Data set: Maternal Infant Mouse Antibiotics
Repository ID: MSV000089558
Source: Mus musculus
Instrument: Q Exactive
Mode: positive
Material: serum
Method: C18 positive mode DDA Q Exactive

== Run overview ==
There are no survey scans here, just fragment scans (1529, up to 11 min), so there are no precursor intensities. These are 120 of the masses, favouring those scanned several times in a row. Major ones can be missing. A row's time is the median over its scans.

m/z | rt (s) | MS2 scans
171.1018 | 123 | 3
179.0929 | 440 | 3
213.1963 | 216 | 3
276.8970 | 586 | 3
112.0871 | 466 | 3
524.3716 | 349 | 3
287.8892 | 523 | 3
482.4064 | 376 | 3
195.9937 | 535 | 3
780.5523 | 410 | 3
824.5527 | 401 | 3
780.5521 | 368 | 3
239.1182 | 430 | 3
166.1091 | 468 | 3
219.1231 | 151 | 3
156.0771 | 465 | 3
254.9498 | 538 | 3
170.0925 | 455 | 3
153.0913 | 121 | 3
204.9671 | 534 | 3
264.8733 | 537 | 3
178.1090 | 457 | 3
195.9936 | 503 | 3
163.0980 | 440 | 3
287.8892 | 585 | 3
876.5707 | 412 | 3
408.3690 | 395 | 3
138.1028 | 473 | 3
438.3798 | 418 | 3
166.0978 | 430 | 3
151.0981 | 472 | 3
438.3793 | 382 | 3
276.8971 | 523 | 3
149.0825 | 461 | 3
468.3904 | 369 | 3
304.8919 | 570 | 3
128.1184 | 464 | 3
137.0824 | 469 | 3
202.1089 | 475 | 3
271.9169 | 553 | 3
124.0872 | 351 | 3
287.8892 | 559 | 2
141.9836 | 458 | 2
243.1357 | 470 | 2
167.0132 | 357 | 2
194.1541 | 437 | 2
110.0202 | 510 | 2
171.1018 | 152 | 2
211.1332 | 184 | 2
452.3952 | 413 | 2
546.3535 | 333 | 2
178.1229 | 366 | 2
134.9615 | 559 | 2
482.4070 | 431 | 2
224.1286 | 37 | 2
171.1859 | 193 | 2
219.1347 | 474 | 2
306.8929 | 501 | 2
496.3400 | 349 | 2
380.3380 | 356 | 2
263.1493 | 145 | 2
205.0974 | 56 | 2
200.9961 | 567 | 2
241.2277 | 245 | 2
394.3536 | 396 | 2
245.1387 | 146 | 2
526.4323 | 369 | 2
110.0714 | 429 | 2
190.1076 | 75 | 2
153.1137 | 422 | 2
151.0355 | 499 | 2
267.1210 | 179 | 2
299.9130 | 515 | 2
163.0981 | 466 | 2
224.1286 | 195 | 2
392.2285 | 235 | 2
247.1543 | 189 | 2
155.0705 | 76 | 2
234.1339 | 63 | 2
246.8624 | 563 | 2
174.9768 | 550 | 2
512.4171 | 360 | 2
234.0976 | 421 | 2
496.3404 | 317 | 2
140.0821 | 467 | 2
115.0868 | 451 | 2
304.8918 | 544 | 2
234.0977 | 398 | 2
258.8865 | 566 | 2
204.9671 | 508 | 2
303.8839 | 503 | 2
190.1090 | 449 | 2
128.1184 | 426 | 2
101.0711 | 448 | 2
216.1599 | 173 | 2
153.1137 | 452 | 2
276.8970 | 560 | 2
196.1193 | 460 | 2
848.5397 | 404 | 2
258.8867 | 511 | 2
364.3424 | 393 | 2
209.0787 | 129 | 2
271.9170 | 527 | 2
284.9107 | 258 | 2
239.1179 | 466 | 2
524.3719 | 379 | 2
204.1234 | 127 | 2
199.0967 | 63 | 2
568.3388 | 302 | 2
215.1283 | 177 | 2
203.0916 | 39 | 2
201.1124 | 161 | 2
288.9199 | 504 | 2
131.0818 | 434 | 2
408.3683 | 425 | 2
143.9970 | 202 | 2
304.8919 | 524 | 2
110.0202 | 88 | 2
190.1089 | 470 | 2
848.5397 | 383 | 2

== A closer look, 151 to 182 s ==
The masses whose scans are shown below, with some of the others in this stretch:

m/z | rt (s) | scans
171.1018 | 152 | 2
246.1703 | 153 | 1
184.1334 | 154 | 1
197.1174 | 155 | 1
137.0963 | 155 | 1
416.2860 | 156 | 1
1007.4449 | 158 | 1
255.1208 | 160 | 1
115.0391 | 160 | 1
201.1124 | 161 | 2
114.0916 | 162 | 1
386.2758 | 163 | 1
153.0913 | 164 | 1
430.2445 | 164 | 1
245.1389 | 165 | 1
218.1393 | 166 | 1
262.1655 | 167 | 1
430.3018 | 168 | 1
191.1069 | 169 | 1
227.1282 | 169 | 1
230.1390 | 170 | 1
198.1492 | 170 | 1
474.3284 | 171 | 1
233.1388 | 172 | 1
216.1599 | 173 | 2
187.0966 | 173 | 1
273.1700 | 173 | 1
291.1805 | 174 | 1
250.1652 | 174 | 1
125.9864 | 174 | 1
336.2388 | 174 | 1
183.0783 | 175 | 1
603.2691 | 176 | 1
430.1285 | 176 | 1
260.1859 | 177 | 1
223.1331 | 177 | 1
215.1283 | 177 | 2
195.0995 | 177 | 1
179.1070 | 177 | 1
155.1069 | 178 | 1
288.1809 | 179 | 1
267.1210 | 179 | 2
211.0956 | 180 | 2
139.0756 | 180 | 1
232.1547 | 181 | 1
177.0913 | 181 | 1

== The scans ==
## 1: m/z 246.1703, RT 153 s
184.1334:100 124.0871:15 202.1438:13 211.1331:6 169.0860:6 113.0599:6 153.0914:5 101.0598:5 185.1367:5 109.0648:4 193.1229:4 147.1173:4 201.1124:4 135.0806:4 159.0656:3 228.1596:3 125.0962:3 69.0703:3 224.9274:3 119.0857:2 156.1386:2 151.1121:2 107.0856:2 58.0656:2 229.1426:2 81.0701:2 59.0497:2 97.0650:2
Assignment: Ion formula C12H24NO4+; adduct and structure open. Confidence 1.00.
Peaks: 101.0598 C5H9O2+; 109.0648 C7H9O+; 113.0599 C6H9O2+; 147.1173 C11H15+; 153.0914 C9H13O2+; 169.0860 C9H13O3+; 184.1334 C10H18NO2+; 193.1229 C12H17O2+; 202.1438 C10H20NO3+; 211.1331 C12H19O3+

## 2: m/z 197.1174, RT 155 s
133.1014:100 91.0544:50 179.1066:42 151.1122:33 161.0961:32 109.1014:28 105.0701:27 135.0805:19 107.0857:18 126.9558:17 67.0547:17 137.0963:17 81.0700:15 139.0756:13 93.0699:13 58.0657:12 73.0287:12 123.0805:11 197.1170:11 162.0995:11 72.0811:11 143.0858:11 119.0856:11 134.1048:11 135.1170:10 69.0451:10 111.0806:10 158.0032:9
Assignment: Ion formula C11H17O3+; adduct and structure open. Confidence 1.00.
Peaks: 67.0547 C5H7+; 73.0287 C3H5O2+; 81.0700 C6H9+; 91.0544 C7H7+; 93.0699 C7H9+; 105.0701 C8H9+; 107.0857 C8H11+; 109.1014 C8H13+; 111.0806 C7H11O+; 119.0856 C9H11+; 123.0805 C8H11O+; 133.1014 C10H13+; 135.0805 C9H11O+; 135.1170 C10H15+; 137.0963 C9H13O+; 139.0756 C8H11O2+; 143.0858 C11H11+; 151.1122 C10H15O+; 161.0961 C11H13O+; 179.1066 C11H15O2+; 197.1170 precursor

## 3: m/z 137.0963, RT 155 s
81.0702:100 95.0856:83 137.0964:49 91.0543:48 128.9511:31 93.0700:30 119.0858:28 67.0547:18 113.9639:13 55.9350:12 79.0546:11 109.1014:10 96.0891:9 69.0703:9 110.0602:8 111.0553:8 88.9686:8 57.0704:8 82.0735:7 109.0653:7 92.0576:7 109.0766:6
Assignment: Ion formula C9H13O+; adduct and structure open. Confidence 1.00.
Peaks: 57.0704 C4H9+; 67.0547 C5H7+; 69.0703 C5H9+; 79.0546 C6H7+; 81.0702 C6H9+; 91.0543 C7H7+; 93.0700 C7H9+; 95.0856 C7H11+; 109.0653 C7H9O+; 109.1014 C8H13+; 119.0858 C9H11+; 137.0964 precursor

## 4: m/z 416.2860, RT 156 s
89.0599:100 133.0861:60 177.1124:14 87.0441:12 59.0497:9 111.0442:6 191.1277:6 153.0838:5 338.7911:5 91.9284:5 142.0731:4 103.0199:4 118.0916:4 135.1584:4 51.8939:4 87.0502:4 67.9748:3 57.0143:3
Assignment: Tentatively OCCOCCOCCOCCCOCCCOCCOCCOCCO or a related isomer (C18H38O9, [M+NH4]+). Confidence 0.51. Class: Organooxygen compounds.
Peaks: 59.0497 C3H7O+; 87.0441 C4H7O2+; 89.0599 C4H9O2+; 111.0442 C6H7O2+; 133.0861 C6H13O3+; 177.1124 C8H17O4+; 191.1277 C9H19O4+

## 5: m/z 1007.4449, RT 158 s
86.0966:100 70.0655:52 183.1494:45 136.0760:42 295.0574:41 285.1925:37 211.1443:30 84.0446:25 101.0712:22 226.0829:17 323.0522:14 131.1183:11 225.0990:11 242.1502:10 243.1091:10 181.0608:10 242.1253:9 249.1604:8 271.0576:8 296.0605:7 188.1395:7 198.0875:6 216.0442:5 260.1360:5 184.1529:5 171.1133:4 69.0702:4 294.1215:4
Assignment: Oxytocin, C43H66N12O12S2, [M+H]+, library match (level 2). SMILES CCC(C)C1NC(=O)C(Cc2ccc(O)cc2)NC(=O)C(N)CSSCC(C(=O)N2CCCC2C(=O)NC(CC(C)C)C(=O)NCC(N)=O)NC(=O)C(CC(N)=O)NC(=O)C(CCC(N)=O)NC1=O Regioisomers cannot be ruled out by MS2.
Peaks: 69.0702 C5H9+; 70.0655 C4H8N+; 84.0446 C4H6NO+; 86.0966 C5H12N+; 101.0712 C4H9N2O+; 131.1183 C6H15N2O+; 136.0760 C8H10NO+; 183.1494 C10H19N2O+; 188.1395 C8H18N3O2+; 242.1253 C9H16N5O3+; 260.1360 C9H18N5O4+

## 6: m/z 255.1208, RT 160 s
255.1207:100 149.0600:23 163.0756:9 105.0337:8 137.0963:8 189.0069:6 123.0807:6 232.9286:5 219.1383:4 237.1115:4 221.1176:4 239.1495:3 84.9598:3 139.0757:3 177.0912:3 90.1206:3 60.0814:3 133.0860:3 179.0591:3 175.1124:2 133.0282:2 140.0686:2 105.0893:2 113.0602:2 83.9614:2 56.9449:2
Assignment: C11H20NaO5+; most likely C11H20O5 as [M+Na]+. No structure assigned. Another ion of the same compound would help confirm this. Confidence 0.92.
Peaks: 105.0337 C7H5O+; 113.0602 C6H9O2+; 123.0807 C8H11O+; 133.0860 C6H13O3+; 137.0963 C9H13O+; 139.0757 C8H11O2+; 149.0600 C9H9O2+; 163.0756 C10H11O2+; 177.0912 C11H13O2+; 255.1207 precursor

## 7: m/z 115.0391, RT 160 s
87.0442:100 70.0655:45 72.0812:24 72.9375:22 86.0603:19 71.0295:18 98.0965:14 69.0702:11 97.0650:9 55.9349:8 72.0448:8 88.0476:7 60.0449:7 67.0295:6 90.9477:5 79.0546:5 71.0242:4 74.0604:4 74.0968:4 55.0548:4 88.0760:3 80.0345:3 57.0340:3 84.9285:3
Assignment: Losses from the precursor: CO to 87.0442. By mass alone: 87.0442 C4H7O2+, 67.0295 C3H3N2+. Formula: undetermined. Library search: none.

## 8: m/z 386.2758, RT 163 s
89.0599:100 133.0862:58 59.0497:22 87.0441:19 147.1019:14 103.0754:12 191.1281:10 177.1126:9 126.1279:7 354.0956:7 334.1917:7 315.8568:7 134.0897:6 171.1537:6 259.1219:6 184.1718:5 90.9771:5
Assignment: C17H40NO8+; most likely C17H36O8 as [M+NH4]+. No structure assigned. Confidence 0.96.
Peaks: 59.0497 C3H7O+; 87.0441 C4H7O2+; 89.0599 C4H9O2+; 103.0754 C5H11O2+; 133.0862 C6H13O3+; 147.1019 C7H15O3+; 177.1126 C8H17O4+; 191.1281 C9H19O4+

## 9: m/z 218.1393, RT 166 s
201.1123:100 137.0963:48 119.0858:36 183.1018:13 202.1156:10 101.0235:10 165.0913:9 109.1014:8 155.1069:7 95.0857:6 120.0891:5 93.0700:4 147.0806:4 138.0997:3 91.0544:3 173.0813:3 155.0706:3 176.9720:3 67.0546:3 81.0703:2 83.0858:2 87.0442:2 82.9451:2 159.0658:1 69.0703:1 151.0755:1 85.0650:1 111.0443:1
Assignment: C10H20NO4+; most likely C10H16O4 as [M+NH4]+. No structure assigned. Confidence 0.98.
Peaks: 95.0857 C7H11+; 101.0235 C4H5O3+; 109.1014 C8H13+; 119.0858 C9H11+; 137.0963 C9H13O+; 155.1069 C9H15O2+; 165.0913 C10H13O2+; 183.1018 C10H15O3+; 201.1123 C10H17O4+

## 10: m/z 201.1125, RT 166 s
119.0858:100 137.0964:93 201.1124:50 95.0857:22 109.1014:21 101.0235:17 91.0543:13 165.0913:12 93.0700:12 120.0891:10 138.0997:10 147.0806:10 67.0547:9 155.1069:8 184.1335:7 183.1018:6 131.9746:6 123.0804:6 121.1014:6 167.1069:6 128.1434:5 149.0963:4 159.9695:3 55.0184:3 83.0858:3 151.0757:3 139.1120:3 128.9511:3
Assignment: Elutes with scan 9, and together they fit one molecule, C10H16O4, as [M+NH4]+ there and [M+H]+ here. So this ion is probably C10H17O4+.
Peaks: 67.0547 C5H7+; 91.0543 C7H7+; 93.0700 C7H9+; 95.0857 C7H11+; 101.0235 C4H5O3+; 109.1014 C8H13+; 119.0858 C9H11+; 121.1014 C9H13+; 123.0804 C8H11O+; 137.0964 C9H13O+; 147.0806 C10H11O+; 155.1069 C9H15O2+; 165.0913 C10H13O2+; 183.1018 C10H15O3+; 201.1124 precursor

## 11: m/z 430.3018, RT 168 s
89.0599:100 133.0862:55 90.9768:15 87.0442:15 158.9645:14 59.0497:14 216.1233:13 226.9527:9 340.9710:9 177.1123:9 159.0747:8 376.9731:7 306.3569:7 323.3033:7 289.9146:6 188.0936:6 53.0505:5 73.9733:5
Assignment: C19H44NO9+; most likely C19H40O9 as [M+NH4]+. No structure assigned. This scan alone may not settle the call. Confidence 0.91.
Peaks: 59.0497 C3H7O+; 87.0442 C4H7O2+; 89.0599 C4H9O2+; 133.0862 C6H13O3+; 177.1123 C8H17O4+; 216.1233 C10H18NO4+

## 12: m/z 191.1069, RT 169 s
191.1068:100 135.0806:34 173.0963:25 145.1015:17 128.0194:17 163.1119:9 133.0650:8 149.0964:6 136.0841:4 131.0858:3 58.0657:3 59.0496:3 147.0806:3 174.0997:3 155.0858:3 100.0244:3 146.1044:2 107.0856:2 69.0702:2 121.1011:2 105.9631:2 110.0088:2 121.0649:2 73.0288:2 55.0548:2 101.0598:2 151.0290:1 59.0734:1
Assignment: Ion formula C12H15O2+; adduct and structure open. Confidence 1.00.
Peaks: 55.0548 C4H7+; 59.0496 C3H7O+; 69.0702 C5H9+; 73.0288 C3H5O2+; 101.0598 C5H9O2+; 107.0856 C8H11+; 121.0649 C8H9O+; 121.1011 C9H13+; 131.0858 C10H11+; 133.0650 C9H9O+; 135.0806 C9H11O+; 145.1015 C11H13+; 147.0806 C10H11O+; 149.0964 C10H13O+; 155.0858 C12H11+; 163.1119 C11H15O+; 173.0963 C12H13O+; 191.1068 precursor

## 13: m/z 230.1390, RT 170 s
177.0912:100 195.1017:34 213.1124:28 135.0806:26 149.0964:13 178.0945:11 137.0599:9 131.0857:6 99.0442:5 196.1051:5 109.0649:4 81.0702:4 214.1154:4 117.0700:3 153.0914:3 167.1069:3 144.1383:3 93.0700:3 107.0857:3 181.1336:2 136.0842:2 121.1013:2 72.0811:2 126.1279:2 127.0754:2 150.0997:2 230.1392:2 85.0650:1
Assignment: Ion formula C11H20NO4+; adduct and structure open. Confidence 1.00.
Peaks: 81.0702 C6H9+; 99.0442 C5H7O2+; 109.0649 C7H9O+; 131.0857 C10H11+; 135.0806 C9H11O+; 137.0599 C8H9O2+; 149.0964 C10H13O+; 177.0912 C11H13O2+; 195.1017 C11H15O3+; 213.1124 C11H17O4+; 230.1392 precursor

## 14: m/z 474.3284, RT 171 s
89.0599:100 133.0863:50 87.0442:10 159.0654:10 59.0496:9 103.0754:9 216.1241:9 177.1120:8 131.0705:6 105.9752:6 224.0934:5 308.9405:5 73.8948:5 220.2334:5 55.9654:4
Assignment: C21H48NO10+; most likely C21H44O10 as [M+NH4]+. No structure assigned. Confidence 0.96. Class: Organooxygen compounds.
Candidates for C21H44O10 [M+NH4]+, with the chance of each: CCOCCOCCOCCOCCOCCOCCOCCOCCOCCOC: 0.12; other: 0.88
Peaks: 59.0496 C3H7O+; 87.0442 C4H7O2+; 89.0599 C4H9O2+; 103.0754 C5H11O2+; 131.0705 C6H11O3+; 133.0863 C6H13O3+; 159.0654 C7H11O4+; 177.1120 C8H17O4+; 216.1241 C10H18NO4+

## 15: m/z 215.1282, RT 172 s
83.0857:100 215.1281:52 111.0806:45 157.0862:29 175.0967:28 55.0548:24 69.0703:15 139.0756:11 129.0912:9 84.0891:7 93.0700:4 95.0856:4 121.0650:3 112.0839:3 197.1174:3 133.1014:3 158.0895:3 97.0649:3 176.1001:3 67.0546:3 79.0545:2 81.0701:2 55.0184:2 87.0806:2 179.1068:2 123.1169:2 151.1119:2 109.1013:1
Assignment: Ion formula C11H19O4+; adduct and structure open. Confidence 1.00.
Peaks: 55.0548 C4H7+; 69.0703 C5H9+; 83.0857 C6H11+; 93.0700 C7H9+; 95.0856 C7H11+; 111.0806 C7H11O+; 129.0912 C7H13O2+; 139.0756 C8H11O2+; 157.0862 C8H13O3+; 175.0967 C8H15O4+; 215.1281 precursor

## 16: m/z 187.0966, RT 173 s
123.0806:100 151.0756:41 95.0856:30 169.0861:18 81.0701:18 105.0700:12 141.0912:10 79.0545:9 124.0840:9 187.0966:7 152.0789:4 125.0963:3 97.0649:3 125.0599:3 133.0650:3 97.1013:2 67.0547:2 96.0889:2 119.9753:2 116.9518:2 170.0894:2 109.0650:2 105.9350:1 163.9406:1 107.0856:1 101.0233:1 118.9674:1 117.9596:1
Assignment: Ion formula C9H15O4+; adduct and structure open. Confidence 1.00.
Peaks: 79.0545 C6H7+; 81.0701 C6H9+; 95.0856 C7H11+; 105.0700 C8H9+; 123.0806 C8H11O+; 141.0912 C8H13O2+; 151.0756 C9H11O2+; 169.0861 C9H13O3+; 187.0966 precursor

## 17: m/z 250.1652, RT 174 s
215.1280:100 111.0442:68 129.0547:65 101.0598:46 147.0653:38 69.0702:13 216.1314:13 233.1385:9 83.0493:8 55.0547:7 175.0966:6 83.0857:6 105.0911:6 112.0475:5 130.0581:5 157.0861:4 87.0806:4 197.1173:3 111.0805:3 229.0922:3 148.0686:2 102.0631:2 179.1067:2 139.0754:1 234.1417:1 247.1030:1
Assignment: Tentatively neopentyl glycol adipate, CC(C)(CO)COC(=O)CCCCC(=O)O (C11H20O5, [M+NH4]+). Confidence 0.64.
Candidates for C11H20O5 [M+NH4]+, with the chance of each: neopentyl glycol adipate, CC(C)(CO)COC(=O)CCCCC(=O)O: 0.64; 6-(2-hydroxypentoxy)-6-oxohexanoic acid, CCCC(O)COC(=O)CCCCC(=O)O: 0.04; 6-(3-hydroxypentoxy)-6-oxohexanoic acid, CCC(O)CCOC(=O)CCCCC(=O)O: 0.04; 6-(5-hydroxypentoxy)-6-oxohexanoic acid, O=C(O)CCCCC(=O)OCCCCCO: 0.03; other: 0.25
Peaks: 55.0547 C4H7+; 69.0702 C5H9+; 83.0493 C5H7O+; 83.0857 C6H11+; 87.0806 C5H11O+; 101.0598 C5H9O2+; 105.0911 C5H13O2+; 111.0442 C6H7O2+; 129.0547 C6H9O3+; 147.0653 C6H11O4+; 157.0861 C8H13O3+; 175.0966 C8H15O4+; 215.1280 C11H19O4+; 233.1385 C11H21O5+

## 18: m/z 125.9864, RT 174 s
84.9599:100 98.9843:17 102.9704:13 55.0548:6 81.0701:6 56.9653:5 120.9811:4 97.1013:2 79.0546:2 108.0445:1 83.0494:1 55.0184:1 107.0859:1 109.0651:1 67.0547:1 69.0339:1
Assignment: Probably not a sample metabolite as such: calcium adduct ion, CaC3H4NO2+. Confidence 0.65.

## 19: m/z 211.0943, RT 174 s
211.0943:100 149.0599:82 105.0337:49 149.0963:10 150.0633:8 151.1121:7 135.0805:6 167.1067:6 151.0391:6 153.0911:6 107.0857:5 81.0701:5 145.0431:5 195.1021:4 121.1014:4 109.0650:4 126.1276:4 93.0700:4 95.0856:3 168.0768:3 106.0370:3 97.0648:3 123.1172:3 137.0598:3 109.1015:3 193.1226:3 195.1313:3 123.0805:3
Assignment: Ion formula C9H16NaO4+; adduct and structure open. Another ion of the same compound would help confirm this.

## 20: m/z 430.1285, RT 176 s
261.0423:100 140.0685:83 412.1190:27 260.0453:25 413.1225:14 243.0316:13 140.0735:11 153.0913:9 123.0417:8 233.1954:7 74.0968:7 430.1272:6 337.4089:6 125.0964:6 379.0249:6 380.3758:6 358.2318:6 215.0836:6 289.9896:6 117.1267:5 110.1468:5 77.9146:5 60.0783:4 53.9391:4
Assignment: Losses from the precursor: H2O to 412.1190. By mass alone: 153.0913 C9H13O2+, 125.0964 C8H13O+, 74.0968 C4H12N+. Formula: undetermined. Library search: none.

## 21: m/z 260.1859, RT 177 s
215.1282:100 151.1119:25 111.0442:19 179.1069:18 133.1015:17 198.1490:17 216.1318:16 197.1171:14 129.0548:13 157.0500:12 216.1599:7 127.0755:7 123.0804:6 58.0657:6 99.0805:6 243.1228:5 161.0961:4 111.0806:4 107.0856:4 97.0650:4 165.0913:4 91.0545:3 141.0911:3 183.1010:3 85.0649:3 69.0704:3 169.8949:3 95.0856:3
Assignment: C13H26NO4+; most likely C13H22O4 as [M+NH4]+. No structure assigned. Confidence 0.74.
Peaks: 99.0805 C6H11O+; 111.0442 C6H7O2+; 123.0804 C8H11O+; 127.0755 C7H11O2+; 129.0548 C6H9O3+; 133.1015 C10H13+; 151.1119 C10H15O+; 161.0961 C11H13O+; 179.1069 C11H15O2+; 197.1171 C11H17O3+; 198.1490 C11H20NO2+; 215.1282 C11H19O4+; 216.1599 C11H22NO3+

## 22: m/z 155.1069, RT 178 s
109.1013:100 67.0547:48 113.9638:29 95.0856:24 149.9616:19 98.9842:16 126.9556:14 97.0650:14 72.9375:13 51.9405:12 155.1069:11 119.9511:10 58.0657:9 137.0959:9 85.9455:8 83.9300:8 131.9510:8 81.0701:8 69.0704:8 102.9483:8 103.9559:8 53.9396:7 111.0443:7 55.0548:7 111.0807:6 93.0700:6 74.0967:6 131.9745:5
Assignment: C9H15O2+; most likely C9H14O2 as [M+H]+. No structure assigned. This scan alone may not settle the call. Confidence 0.72.
Peaks: 55.0548 C4H7+; 67.0547 C5H7+; 69.0704 C5H9+; 81.0701 C6H9+; 93.0700 C7H9+; 95.0856 C7H11+; 97.0650 C6H9O+; 109.1013 C8H13+; 111.0443 C6H7O2+; 111.0807 C7H11O+; 137.0959 C9H13O+; 155.1069 precursor

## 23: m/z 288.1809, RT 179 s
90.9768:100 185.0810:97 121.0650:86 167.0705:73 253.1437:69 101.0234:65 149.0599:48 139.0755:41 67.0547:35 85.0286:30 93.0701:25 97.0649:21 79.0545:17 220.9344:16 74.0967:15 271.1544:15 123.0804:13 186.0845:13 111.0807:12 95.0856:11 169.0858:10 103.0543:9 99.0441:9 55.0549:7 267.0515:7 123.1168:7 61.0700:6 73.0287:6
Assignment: C14H26NO5+; most likely C14H22O5 as [M+NH4]+. No structure assigned. Confidence 0.98.
Peaks: 55.0549 C4H7+; 67.0547 C5H7+; 73.0287 C3H5O2+; 79.0545 C6H7+; 85.0286 C4H5O2+; 93.0701 C7H9+; 95.0856 C7H11+; 97.0649 C6H9O+; 99.0441 C5H7O2+; 101.0234 C4H5O3+; 103.0543 C8H7+; 111.0807 C7H11O+; 121.0650 C8H9O+; 123.0804 C8H11O+; 123.1168 C9H15+; 139.0755 C8H11O2+; 149.0599 C9H9O2+; 169.0858 C9H13O3+; 185.0810 C9H13O4+; 253.1437 C14H21O4+; 271.1544 C14H23O5+

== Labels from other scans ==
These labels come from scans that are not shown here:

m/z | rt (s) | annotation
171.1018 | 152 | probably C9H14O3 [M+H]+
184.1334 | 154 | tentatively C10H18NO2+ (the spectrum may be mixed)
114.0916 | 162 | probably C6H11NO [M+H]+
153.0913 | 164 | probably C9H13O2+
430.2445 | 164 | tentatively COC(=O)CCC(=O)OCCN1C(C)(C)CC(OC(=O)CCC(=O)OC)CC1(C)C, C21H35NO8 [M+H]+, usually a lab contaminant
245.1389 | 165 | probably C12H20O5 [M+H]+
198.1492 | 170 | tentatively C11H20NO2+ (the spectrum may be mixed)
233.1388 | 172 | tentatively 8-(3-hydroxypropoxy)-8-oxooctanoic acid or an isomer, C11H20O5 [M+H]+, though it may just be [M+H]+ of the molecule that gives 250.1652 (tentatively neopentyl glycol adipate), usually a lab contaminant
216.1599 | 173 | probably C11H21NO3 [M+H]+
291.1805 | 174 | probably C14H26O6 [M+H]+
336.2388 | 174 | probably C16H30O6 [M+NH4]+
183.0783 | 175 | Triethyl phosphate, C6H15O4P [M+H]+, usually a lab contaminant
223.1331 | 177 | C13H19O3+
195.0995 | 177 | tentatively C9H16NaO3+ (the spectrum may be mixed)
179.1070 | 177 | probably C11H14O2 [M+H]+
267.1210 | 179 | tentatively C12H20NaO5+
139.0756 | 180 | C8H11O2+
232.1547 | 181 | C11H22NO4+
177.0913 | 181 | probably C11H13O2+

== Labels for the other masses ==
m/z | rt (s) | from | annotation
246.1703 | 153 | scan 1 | C12H24NO4+
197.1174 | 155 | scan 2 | C11H17O3+
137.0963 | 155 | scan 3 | C9H13O+
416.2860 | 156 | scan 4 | tentatively OCCOCCOCCOCCCOCCCOCCOCCOCCO or an isomer, C18H38O9 [M+NH4]+, usually a lab contaminant
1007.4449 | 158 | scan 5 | putatively Oxytocin or an isomer, C43H66N12O12S2 [M+H]+
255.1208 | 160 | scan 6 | probably C11H20O5 [M+Na]+
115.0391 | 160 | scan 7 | unknown
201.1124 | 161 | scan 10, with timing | probably [M+H]+ of the molecule that gives 218.1393 (C10H16O4)
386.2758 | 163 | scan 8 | probably C17H36O8 [M+NH4]+
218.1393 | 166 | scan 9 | probably C10H16O4 [M+NH4]+
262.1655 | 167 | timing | probably [M+NH4]+ of the molecule that gives 245.1389 (C12H20O5)
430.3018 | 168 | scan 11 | probably C19H40O9 [M+NH4]+
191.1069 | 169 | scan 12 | C12H15O2+
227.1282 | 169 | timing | probably [M+H-H2O]+ of the molecule that gives 245.1389 (C12H20O5)
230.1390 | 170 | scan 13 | C11H20NO4+
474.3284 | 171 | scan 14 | probably C21H44O10 [M+NH4]+
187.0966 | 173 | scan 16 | C9H15O4+
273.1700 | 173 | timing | probably [M+H-H2O]+ of the molecule that gives 291.1805 (C14H26O6)
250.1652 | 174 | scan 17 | tentatively neopentyl glycol adipate, C11H20O5 [M+NH4]+, usually a lab contaminant
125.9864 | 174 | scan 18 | probably a calcium adduct ion
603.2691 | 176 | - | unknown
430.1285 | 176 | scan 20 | unknown
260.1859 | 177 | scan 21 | probably C13H22O4 [M+NH4]+
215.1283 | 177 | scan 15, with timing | probably [M+H-H2O]+ of the molecule that gives 250.1652 (tentatively neopentyl glycol adipate), usually a lab contaminant
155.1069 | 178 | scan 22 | probably C9H14O2 [M+H]+
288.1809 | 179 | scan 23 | probably C14H22O5 [M+NH4]+
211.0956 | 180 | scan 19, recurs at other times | probably C9H16NaO4+ (perhaps background, or a peak's tail)

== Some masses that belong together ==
- At 165 s, 3 masses probably come from one molecule, C12H20O5: 245.1389 [M+H]+, 262.1655 [M+NH4]+ and 227.1282 [M+H-H2O]+.
- At 166 s, 2 masses probably come from one molecule, C10H16O4: 218.1393 [M+NH4]+ and 201.1124 [M+H]+.
- At 174 s, 2 masses probably come from one molecule, C14H26O6: 291.1805 [M+H]+ and 273.1700 [M+H-H2O]+.
- At 174 s, 2 masses probably come from one molecule, tentatively neopentyl glycol adipate (C11H20O5), usually a lab contaminant: 250.1652 [M+NH4]+ and 215.1283 [M+H-H2O]+.